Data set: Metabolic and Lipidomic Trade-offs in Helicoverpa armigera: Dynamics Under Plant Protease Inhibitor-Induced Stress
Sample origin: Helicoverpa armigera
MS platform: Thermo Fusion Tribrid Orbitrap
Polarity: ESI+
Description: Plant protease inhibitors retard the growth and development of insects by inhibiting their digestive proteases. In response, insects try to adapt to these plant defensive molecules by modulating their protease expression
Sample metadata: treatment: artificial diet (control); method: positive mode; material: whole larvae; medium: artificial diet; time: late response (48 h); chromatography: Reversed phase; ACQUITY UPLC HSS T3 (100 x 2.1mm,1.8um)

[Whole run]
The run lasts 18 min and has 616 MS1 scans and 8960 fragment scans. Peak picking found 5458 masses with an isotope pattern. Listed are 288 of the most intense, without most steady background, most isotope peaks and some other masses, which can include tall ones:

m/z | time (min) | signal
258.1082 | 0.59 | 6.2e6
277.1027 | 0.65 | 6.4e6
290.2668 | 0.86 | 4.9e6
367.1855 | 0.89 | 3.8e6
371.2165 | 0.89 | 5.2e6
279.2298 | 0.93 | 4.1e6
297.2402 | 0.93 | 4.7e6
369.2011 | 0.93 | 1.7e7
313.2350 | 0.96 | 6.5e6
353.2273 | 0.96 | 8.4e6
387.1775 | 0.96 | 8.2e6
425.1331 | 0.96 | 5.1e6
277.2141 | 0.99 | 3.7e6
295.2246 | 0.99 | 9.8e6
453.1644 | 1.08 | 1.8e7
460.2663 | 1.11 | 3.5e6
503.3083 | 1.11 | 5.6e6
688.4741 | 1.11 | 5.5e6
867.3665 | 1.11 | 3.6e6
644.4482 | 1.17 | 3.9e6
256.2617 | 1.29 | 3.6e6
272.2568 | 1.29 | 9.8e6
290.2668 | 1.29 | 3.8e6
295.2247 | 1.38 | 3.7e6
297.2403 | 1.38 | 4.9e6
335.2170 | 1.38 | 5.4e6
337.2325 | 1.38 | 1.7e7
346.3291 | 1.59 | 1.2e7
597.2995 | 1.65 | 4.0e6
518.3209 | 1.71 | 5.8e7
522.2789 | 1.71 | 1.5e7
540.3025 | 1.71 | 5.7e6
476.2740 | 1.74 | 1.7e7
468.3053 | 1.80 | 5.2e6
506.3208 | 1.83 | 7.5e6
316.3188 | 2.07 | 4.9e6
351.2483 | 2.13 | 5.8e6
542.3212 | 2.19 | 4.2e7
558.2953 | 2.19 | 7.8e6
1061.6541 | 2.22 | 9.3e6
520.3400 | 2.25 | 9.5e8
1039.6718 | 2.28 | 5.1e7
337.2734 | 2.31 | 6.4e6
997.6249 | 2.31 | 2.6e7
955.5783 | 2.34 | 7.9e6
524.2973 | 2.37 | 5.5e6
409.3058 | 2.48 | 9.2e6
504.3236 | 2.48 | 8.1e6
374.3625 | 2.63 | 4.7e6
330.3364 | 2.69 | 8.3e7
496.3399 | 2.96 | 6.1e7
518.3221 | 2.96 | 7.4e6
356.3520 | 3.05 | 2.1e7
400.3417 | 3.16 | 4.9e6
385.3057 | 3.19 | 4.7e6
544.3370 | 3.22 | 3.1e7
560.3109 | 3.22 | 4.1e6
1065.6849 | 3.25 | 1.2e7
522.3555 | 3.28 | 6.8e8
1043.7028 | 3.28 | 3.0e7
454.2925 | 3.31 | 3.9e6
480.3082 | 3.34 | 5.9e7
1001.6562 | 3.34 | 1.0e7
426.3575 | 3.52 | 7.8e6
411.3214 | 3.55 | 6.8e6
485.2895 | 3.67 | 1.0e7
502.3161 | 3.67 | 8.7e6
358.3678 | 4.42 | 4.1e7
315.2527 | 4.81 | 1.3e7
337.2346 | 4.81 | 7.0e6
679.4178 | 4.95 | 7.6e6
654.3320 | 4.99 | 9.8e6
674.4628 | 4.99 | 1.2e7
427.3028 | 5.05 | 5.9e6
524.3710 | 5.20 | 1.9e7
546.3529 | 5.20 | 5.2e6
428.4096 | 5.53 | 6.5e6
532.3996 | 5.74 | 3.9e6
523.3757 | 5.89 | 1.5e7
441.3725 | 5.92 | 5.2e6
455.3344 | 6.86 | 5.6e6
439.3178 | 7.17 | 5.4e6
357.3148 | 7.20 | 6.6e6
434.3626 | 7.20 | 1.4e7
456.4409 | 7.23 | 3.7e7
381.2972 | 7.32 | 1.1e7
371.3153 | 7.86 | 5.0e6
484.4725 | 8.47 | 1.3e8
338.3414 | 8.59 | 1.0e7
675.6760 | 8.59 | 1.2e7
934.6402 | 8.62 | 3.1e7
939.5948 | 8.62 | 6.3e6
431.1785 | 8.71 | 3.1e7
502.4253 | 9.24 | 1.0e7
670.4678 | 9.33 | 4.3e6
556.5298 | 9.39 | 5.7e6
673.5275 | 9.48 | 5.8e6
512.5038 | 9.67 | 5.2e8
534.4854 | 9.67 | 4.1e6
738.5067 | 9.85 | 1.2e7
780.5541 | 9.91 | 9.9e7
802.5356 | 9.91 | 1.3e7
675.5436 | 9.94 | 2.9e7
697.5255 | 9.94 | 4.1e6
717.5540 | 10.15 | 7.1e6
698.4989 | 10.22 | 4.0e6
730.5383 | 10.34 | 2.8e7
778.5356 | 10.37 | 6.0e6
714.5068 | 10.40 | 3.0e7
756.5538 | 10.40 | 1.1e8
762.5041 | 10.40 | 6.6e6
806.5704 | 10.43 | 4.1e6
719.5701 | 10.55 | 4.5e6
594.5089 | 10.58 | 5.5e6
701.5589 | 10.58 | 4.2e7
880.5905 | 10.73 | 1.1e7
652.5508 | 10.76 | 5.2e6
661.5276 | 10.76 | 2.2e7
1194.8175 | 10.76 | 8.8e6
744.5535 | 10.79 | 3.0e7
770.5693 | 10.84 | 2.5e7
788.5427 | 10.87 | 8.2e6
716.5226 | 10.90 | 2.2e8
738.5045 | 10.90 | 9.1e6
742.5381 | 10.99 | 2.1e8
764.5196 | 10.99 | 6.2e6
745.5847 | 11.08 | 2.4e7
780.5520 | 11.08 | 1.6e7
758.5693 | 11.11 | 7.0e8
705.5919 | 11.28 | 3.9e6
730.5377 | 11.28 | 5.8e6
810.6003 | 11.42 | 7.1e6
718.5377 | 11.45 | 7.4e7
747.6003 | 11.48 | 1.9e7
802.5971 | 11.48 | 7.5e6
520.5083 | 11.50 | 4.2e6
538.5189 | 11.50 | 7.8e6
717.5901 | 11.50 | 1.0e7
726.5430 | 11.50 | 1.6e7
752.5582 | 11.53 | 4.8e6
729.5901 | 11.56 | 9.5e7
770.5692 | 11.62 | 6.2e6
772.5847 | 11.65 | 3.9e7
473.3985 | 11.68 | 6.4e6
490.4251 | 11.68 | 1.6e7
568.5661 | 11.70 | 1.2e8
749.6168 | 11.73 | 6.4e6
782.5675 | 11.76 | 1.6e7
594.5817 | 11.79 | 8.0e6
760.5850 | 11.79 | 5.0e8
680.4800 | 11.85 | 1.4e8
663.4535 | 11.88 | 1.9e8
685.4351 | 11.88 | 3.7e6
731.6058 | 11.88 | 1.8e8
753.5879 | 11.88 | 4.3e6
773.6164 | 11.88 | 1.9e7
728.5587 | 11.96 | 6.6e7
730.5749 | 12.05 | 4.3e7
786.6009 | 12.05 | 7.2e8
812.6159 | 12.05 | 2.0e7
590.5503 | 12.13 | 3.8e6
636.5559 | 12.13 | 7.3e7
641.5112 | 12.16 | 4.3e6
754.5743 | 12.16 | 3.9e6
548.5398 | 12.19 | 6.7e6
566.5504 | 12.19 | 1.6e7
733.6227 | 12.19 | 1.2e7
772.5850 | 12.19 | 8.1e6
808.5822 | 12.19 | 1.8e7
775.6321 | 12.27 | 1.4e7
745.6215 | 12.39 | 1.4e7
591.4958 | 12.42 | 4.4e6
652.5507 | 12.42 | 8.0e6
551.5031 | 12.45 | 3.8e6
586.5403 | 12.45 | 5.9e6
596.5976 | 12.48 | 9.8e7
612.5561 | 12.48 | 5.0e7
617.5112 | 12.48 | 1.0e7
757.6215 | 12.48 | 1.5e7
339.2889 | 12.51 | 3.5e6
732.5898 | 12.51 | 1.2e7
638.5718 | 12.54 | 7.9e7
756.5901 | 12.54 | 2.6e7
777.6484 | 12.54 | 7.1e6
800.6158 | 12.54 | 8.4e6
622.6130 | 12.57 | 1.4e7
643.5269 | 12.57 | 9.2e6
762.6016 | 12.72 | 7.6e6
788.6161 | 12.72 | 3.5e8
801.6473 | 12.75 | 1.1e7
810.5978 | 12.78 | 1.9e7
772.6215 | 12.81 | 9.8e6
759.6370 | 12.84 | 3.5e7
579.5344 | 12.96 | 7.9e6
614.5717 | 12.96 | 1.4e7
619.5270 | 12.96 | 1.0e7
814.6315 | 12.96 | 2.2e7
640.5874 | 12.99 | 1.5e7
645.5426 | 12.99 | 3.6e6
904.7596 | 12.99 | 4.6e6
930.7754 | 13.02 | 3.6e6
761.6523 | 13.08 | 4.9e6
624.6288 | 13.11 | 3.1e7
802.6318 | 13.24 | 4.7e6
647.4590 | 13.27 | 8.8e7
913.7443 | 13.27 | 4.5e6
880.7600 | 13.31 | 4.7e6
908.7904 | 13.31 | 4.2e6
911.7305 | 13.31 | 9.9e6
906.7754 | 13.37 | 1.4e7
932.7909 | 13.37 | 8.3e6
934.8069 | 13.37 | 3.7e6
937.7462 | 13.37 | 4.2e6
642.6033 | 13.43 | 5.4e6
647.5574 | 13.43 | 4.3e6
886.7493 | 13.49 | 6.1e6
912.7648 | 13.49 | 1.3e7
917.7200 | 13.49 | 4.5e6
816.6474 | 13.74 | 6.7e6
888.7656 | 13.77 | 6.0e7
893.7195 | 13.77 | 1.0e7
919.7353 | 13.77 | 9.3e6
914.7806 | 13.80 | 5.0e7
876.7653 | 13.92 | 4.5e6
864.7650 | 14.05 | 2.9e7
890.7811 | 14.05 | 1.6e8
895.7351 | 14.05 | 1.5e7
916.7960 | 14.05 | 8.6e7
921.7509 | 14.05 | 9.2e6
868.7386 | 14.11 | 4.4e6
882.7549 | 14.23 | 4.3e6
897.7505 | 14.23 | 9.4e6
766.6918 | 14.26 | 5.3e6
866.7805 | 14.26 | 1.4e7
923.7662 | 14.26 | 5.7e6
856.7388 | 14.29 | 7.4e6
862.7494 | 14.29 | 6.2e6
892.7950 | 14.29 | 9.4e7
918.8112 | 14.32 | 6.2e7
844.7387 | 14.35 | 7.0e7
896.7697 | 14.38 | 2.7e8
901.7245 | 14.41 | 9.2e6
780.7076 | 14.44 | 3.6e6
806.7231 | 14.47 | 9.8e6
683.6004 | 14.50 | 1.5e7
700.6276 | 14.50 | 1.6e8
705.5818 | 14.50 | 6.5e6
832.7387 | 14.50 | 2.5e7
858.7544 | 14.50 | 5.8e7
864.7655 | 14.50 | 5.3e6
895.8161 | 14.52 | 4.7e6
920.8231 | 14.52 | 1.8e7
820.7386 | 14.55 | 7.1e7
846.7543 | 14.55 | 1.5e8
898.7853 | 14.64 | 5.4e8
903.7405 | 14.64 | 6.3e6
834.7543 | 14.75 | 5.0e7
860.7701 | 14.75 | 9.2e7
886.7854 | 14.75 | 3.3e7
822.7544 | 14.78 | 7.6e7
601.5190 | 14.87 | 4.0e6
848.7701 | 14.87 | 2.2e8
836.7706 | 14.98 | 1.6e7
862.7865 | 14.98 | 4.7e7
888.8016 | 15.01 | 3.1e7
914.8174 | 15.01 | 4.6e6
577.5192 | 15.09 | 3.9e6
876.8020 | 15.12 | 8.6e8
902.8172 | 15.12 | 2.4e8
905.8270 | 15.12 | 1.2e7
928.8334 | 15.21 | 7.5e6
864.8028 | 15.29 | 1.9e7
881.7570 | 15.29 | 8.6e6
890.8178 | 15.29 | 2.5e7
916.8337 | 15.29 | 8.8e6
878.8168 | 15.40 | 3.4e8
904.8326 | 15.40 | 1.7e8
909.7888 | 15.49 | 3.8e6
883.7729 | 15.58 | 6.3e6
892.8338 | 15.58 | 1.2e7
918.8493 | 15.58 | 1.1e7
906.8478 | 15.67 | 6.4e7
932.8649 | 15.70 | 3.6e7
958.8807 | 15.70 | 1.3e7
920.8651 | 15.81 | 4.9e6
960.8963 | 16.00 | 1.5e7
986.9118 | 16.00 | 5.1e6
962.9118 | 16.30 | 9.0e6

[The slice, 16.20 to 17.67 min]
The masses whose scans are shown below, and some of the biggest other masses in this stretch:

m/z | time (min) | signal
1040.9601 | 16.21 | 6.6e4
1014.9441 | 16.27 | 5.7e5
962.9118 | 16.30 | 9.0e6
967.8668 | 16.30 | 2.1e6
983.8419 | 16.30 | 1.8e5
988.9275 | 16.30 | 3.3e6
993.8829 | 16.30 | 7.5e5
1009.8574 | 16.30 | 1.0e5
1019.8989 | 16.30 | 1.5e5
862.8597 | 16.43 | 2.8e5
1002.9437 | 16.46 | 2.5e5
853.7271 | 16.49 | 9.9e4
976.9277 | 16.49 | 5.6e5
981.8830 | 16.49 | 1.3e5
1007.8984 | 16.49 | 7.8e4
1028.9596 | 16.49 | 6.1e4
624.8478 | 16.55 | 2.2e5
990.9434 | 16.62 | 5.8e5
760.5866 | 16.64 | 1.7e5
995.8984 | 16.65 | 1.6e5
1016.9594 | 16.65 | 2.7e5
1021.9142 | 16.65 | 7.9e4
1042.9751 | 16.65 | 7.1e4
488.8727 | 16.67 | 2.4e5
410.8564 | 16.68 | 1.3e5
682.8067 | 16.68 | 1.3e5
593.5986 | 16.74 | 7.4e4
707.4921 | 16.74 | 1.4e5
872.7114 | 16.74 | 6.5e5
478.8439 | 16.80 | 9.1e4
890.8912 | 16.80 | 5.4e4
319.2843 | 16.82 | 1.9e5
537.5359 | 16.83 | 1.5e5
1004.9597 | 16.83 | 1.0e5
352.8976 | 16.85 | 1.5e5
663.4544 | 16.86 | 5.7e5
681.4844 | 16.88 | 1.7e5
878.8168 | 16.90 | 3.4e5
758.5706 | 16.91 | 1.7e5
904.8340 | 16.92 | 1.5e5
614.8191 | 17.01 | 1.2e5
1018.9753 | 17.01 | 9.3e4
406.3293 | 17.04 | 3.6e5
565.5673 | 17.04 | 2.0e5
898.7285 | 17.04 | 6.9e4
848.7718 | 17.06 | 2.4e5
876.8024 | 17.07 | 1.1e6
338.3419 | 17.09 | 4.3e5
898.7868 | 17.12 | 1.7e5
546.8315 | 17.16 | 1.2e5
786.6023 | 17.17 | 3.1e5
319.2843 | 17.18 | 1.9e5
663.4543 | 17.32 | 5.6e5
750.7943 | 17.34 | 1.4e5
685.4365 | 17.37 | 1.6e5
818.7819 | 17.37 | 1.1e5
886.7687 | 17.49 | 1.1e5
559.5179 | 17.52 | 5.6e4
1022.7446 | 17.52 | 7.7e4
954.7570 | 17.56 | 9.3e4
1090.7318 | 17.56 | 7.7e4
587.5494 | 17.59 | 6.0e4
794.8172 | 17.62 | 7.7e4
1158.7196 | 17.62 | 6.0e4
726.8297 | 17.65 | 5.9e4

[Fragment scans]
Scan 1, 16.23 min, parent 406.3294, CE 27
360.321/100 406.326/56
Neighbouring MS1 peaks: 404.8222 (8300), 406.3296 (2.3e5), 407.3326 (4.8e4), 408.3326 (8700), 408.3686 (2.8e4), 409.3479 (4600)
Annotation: Tentative composition C23H45NNaO3+. This scan alone may not settle the call. Estimated probability 0.84.
Candidates for C23H45NO3 [M+Na]+, with the chance of each: Serinolamide A, CCCCCCCCCCCCCC=CCCC(=O)N(C)C(CO)COC 19%; 11-(dodecanoylamino)undecanoic acid, CCCCCCCCCCCC(=O)NCCCCCCCCCCC(=O)O 3%; not listed 78%

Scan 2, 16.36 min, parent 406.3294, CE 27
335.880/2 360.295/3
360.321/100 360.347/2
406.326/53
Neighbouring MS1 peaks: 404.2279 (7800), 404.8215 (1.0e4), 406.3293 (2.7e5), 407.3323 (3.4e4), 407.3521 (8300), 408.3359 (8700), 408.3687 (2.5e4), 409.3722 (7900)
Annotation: Tentative composition C23H45NNaO3+. This scan alone may not settle the call. Estimated probability 0.84.
Candidates for C23H45NO3 [M+Na]+, with the chance of each: Serinolamide A, CCCCCCCCCCCCCC=CCCC(=O)N(C)C(CO)COC 19%; 11-(dodecanoylamino)undecanoic acid, CCCCCCCCCCCC(=O)NCCCCCCCCCCC(=O)O 3%; not listed 78%

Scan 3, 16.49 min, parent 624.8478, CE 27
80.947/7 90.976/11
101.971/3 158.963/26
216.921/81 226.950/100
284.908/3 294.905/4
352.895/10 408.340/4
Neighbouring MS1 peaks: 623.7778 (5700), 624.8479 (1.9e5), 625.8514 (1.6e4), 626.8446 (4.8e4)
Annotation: Reads as inorganic or metal-containing ion. Estimated probability 0.80.

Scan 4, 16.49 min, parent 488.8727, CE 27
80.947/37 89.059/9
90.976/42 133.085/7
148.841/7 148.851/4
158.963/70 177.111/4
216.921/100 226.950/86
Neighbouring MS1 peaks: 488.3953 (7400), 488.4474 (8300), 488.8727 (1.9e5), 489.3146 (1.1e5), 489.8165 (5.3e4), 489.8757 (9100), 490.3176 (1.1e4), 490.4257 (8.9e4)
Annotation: Reads as inorganic or metal-containing ion. Estimated probability 0.80.

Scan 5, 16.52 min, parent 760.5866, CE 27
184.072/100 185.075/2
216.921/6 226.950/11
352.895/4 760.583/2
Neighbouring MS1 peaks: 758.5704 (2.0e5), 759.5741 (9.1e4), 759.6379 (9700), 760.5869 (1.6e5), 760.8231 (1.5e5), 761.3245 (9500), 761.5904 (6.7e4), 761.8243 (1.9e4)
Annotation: Tentative composition C42H83NO8P+. The call may need more than this one scan. Estimated probability 0.59. The spectrum may be mixed.

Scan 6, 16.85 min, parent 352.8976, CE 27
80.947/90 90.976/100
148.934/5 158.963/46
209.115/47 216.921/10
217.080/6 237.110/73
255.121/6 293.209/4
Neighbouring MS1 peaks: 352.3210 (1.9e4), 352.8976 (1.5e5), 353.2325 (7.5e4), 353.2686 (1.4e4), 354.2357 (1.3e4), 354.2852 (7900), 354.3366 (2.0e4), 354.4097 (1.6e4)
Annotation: Reads as inorganic or metal-containing ion. Estimated probability 0.80.

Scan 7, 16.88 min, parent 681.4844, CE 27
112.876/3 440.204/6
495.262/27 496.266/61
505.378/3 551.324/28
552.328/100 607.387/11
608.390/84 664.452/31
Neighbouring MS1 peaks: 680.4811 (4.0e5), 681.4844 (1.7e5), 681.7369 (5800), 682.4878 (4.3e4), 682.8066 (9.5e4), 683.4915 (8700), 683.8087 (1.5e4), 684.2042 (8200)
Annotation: Tentative composition C42H67NO4P+. The selected precursor is its M+1 isotope peak.

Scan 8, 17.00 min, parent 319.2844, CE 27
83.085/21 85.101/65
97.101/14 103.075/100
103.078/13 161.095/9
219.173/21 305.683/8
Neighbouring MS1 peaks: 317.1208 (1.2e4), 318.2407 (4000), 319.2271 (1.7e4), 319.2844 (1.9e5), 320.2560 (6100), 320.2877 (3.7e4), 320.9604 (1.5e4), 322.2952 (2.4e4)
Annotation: C18H39O4+; most likely C18H38O4 as [M+H]+. No structure assigned. Estimated probability 0.94.
Candidates for C18H38O4 [M+H]+, with the chance of each: 1-[2-[2-(2-methoxyethoxy)ethoxy]ethoxy]undecane, CCCCCCCCCCCOCCOCCOCCOC 11%; not listed 89%

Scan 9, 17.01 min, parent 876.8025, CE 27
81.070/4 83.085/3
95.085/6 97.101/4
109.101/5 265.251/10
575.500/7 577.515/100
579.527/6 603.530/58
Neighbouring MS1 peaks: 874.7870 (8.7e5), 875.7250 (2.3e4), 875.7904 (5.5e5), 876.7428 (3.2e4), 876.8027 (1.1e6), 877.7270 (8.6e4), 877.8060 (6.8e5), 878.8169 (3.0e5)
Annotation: Peaks explained: 603.530 C39H71O4+, 577.515 C37H69O4+, 575.500 C37H67O4+, 265.251 C18H33O+. Level 3: TG 52:2 | C55H102O6 | [M+NH4]+.

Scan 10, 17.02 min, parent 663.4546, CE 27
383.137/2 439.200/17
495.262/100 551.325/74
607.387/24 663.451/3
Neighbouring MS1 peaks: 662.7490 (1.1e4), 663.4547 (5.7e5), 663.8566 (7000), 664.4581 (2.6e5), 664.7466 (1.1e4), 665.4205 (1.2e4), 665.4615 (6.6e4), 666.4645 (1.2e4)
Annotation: Neutral formula C42H63O4P ([M+H]+); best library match Tris(2,4-di-tert-butylphenyl)phosphate, SMILES CC(C)(C)c1ccc(OP(=O)(Oc2ccc(C(C)(C)C)cc2C(C)(C)C)Oc2ccc(C(C)(C)C)cc2C(C)(C)C)c(C(C)(C)C)c1. (Organic phosphoric acids and derivatives)

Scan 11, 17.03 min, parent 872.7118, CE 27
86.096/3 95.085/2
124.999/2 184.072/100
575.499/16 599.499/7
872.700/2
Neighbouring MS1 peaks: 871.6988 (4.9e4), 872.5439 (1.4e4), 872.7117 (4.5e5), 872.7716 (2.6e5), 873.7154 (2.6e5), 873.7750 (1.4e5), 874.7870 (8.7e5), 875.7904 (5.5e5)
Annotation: Fragment formulas: 575.499 C37H67O4+, 184.072 C5H15NO4P+. PC 42:1, C50H98NO8P, [M+H]+; phosphatidylcholine by its class-specific fragments.

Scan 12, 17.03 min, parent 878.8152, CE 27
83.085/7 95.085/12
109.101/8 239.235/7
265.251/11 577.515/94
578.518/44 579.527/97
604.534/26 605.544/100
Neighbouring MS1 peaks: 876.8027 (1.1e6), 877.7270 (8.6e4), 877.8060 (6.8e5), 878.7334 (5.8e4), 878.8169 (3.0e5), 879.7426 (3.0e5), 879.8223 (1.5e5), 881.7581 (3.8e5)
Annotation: Fragment formulas: 605.544 C39H73O4+, 577.515 C37H69O4+. C55H108NO6+; most likely C55H104O6 as [M+NH4]+. No structure assigned. Estimated probability 1.00. Class: Glycerolipids.

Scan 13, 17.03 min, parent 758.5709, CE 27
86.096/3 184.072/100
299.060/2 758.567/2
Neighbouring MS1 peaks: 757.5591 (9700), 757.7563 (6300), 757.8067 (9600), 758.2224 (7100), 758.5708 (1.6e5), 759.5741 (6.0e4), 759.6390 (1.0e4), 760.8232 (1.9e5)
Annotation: Lipid: PC 34:2 (C42H80NO8P, [M+H]+).

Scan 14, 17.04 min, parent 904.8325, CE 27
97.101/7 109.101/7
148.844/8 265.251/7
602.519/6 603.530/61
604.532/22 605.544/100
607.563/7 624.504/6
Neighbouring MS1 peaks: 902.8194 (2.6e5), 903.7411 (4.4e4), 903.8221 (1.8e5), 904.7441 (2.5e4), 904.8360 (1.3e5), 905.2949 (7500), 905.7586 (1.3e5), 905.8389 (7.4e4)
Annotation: Assigned ions: 607.563 C39H75O4+, 605.544 C39H73O4+, 603.530 C39H71O4+, 265.251 C18H33O+, 109.101 C8H13+, 97.101 C7H13+. Lipid: TG 54:2 (C57H106O6, [M+NH4]+).

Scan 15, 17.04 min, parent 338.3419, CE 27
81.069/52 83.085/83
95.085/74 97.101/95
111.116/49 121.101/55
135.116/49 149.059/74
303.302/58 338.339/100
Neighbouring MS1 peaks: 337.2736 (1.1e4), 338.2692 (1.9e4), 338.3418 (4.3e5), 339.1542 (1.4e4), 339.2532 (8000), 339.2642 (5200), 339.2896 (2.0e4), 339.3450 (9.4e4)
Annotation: Peaks explained: 303.302 C22H39+, 121.101 C9H13+, 97.101 C7H13+, 95.085 C7H11+, 83.085 C6H11+, 81.069 C6H9+. FA 22:1 amide, C22H43NO, [M+H]+ (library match). Double-bond position and branching are not determined. Belongs to fatty acid amide.

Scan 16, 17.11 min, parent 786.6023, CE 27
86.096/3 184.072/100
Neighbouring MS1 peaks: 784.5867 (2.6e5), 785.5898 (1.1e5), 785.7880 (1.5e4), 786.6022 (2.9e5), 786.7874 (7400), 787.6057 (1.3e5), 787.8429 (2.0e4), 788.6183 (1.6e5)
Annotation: Ion formula C44H85NO8P+; adduct and structure open. Estimated probability 1.00.

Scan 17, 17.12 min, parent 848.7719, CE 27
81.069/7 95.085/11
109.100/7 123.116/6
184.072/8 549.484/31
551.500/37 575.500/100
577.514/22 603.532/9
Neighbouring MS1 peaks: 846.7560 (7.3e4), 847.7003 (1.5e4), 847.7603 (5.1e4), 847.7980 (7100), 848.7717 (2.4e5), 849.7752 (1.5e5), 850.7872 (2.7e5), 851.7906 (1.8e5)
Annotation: Fragment formulas: 575.500 C37H67O4+, 551.500 C35H67O4+, 549.484 C35H65O4+. Lipid: TG 50:2 (C53H98O6, [M+NH4]+). Only the total of carbons and double bonds is known.

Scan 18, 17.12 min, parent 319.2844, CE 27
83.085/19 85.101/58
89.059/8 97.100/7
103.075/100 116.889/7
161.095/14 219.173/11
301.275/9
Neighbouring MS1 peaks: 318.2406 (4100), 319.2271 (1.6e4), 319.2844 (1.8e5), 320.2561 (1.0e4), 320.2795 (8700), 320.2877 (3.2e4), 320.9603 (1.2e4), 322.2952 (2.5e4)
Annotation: Fragments: 103.075 C5H11O2+, 85.101 C6H13+, 83.085 C6H11+. C18H39O4+; most likely C18H38O4 as [M+H]+. No structure assigned. Estimated probability 0.94. Class: Organooxygen compounds.
Candidates for C18H38O4 [M+H]+, with the chance of each: 1-[2-[2-(2-methoxyethoxy)ethoxy]ethoxy]undecane, CCCCCCCCCCCOCCOCCOCCOC 11%; not listed 89%

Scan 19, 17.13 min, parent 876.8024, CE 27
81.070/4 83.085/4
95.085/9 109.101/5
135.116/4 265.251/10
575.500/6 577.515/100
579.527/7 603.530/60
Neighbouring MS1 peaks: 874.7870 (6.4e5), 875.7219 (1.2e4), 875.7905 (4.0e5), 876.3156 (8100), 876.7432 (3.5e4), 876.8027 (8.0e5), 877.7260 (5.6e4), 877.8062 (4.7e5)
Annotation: Level 3: TG 52:2 | C55H102O6 | [M+NH4]+.

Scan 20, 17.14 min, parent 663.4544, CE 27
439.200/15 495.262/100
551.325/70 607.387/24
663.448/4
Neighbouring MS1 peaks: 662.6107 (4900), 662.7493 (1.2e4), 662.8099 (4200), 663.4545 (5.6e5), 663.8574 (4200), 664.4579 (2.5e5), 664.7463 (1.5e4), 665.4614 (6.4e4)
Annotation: Fragment formulas: 607.387 C38H56O4P+, 551.325 C34H48O4P+, 495.262 C30H40O4P+, 439.200 C26H32O4P+. Level 2: Tris(2,4-di-tert-butylphenyl)phosphate | C42H63O4P | [M+H]+ | CC(C)(C)c1ccc(OP(=O)(Oc2ccc(C(C)(C)C)cc2C(C)(C)C)Oc2ccc(C(C)(C)C)cc2C(C)(C)C)c(C(C)(C)C)c1. Belongs to Organic acids and derivatives / Organic phosphoric acids and derivatives.

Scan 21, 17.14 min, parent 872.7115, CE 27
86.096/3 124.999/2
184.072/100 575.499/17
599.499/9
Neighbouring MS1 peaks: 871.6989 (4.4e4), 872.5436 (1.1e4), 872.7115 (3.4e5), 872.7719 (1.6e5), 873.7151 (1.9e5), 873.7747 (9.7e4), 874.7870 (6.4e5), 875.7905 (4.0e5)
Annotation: Assigned ions: 575.499 C37H67O4+, 184.072 C5H15NO4P+. Fragments are those of a phosphatidylcholine. Mass fits PC 42:1, C50H98NO8P, as [M+H]+.

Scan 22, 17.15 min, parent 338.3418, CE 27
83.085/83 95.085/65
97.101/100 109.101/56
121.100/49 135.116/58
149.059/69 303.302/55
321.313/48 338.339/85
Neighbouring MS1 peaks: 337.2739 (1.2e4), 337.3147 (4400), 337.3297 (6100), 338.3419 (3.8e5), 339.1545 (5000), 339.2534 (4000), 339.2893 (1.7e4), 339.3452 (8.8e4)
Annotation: Fragment formulas: 97.101 C7H13+, 95.085 C7H11+, 83.085 C6H11+. FA 22:1 amide, C22H43NO, [M+H]+ (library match).

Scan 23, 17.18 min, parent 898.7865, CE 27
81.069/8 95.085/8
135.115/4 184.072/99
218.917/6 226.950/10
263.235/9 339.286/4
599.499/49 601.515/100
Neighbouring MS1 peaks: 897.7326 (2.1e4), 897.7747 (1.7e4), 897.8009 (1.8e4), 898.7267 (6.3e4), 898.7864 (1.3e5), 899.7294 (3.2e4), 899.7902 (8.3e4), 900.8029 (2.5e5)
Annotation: Fragments: 601.515 C39H69O4+, 599.499 C39H67O4+, 263.235 C18H31O+. [M+NH4]+ of TG 54:5, C57H100O6 (rule-based lipid annotation).

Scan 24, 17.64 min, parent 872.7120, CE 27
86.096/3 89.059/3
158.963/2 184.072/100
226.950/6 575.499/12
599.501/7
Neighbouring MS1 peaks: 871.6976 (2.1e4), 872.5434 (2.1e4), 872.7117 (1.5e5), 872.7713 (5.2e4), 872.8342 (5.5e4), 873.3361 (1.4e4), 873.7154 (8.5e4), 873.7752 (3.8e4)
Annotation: Fragment formulas: 575.499 C37H67O4+, 184.072 C5H15NO4P+. Level 3: PC 42:1 | C50H98NO8P | [M+H]+.

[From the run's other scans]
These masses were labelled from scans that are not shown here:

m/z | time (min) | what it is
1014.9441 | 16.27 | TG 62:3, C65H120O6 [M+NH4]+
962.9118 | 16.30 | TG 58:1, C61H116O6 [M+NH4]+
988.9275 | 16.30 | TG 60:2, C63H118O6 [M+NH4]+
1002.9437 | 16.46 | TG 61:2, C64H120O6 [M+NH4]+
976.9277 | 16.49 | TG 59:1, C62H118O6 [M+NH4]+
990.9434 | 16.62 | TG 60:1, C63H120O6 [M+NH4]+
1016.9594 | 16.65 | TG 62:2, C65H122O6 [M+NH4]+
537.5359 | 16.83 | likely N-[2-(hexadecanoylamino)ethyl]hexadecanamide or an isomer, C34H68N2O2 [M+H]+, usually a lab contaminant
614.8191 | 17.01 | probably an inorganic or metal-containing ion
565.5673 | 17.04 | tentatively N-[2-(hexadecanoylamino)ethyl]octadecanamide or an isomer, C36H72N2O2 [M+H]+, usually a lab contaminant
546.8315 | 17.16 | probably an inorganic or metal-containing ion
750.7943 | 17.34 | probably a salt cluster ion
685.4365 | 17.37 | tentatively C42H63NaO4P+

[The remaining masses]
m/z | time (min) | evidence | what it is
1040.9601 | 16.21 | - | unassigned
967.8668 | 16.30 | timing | probably [M+Na]+ of the molecule that gives 962.9118 (TG 58:1)
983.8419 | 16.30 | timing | probably [M+K]+ of the molecule that gives 962.9118 (TG 58:1)
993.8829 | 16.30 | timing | probably [M+Na]+ of the molecule that gives 988.9275 (TG 60:2)
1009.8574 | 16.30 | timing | probably [M+K]+ of the molecule that gives 988.9275 (TG 60:2)
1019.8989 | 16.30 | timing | probably [M+Na]+ of the molecule that gives 1014.9441 (TG 62:3)
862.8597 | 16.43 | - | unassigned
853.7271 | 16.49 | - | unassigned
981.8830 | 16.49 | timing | probably [M+Na]+ of the molecule that gives 976.9277 (TG 59:1)
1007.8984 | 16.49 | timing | probably [M+Na]+ of the molecule that gives 1002.9437 (TG 61:2)
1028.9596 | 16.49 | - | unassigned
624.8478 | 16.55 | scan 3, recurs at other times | probably an inorganic or metal-containing ion (perhaps background, or a peak's tail)
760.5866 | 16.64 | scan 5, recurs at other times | tentatively C42H83NO8P+ (the spectrum may be mixed) (perhaps background, or a peak's tail)
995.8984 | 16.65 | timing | probably [M+Na]+ of the molecule that gives 990.9434 (TG 60:1)
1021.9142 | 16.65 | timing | probably [M+Na]+ of the molecule that gives 1016.9594 (TG 62:2)
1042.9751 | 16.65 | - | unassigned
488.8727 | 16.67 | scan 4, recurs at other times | probably an inorganic or metal-containing ion (perhaps background, or a peak's tail)
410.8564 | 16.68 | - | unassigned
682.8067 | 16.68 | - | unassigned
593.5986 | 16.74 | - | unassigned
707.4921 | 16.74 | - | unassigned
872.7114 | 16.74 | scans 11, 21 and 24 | PC 42:1, C50H98NO8P [M+H]+
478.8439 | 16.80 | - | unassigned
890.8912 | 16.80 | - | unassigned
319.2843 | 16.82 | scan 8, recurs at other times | probably C18H38O4 [M+H]+ (perhaps background, or a peak's tail)
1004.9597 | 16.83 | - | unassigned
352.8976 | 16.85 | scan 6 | probably an inorganic or metal-containing ion
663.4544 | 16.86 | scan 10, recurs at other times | putatively Tris(2,4-di-tert-butylphenyl)phosphate, C42H63O4P [M+H]+, usually a lab contaminant (perhaps background, or a peak's tail)
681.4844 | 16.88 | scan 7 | perhaps an isotope peak of C42H67NO4P+
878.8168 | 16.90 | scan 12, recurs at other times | probably C55H104O6 [M+NH4]+ (perhaps background, or a peak's tail)
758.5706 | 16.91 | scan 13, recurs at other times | PC 34:2, C42H80NO8P [M+H]+ (perhaps background, or a peak's tail)
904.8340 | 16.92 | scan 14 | TG 54:2, C57H106O6 [M+NH4]+
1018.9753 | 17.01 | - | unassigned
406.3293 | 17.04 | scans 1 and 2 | tentatively C23H45NNaO3+
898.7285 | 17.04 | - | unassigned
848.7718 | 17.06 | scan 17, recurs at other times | TG 50:2, C53H98O6 [M+NH4]+ (perhaps background, or a peak's tail)
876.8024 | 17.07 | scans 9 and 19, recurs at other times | TG 52:2, C55H102O6 [M+NH4]+ (perhaps background, or a peak's tail)
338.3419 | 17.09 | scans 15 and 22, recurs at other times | putatively FA 22:1 amide, C22H43NO [M+H]+, usually a lab contaminant (perhaps background, or a peak's tail)
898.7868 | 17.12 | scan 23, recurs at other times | TG 54:5, C57H100O6 [M+NH4]+ (perhaps background, or a peak's tail)
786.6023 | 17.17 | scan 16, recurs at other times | C44H85NO8P+ (perhaps background, or a peak's tail)
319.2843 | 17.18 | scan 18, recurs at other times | probably C18H38O4 [M+H]+ (perhaps background, or a peak's tail)
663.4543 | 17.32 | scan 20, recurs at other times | putatively Tris(2,4-di-tert-butylphenyl)phosphate, C42H63O4P [M+H]+, usually a lab contaminant (perhaps background, or a peak's tail)
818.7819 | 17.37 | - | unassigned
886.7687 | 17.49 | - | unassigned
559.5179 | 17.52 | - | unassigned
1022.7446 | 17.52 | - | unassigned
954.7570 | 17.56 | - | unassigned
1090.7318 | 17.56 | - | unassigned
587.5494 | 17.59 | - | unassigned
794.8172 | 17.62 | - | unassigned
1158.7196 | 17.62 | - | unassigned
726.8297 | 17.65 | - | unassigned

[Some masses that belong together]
- At 16.27 min, 2 masses probably come from one molecule, TG 62:3 (C65H120O6): 1014.9441 [M+NH4]+ and 1019.8989 [M+Na]+.
- At 16.30 min, 3 masses probably come from one molecule, TG 58:1 (C61H116O6): 962.9118 [M+NH4]+, 967.8668 [M+Na]+ and 983.8419 [M+K]+.
- At 16.30 min, 3 masses probably come from one molecule, TG 60:2 (C63H118O6): 988.9275 [M+NH4]+, 993.8829 [M+Na]+ and 1009.8574 [M+K]+.
- At 16.46 min, 2 masses probably come from one molecule, TG 61:2 (C64H120O6): 1002.9437 [M+NH4]+ and 1007.8984 [M+Na]+.
- At 16.49 min, 2 masses probably come from one molecule, TG 59:1 (C62H118O6): 976.9277 [M+NH4]+ and 981.8830 [M+Na]+.
- At 16.62 min, 2 masses probably come from one molecule, TG 60:1 (C63H120O6): 990.9434 [M+NH4]+ and 995.8984 [M+Na]+.
- At 16.65 min, 2 masses probably come from one molecule, TG 62:2 (C65H122O6): 1016.9594 [M+NH4]+ and 1021.9142 [M+Na]+.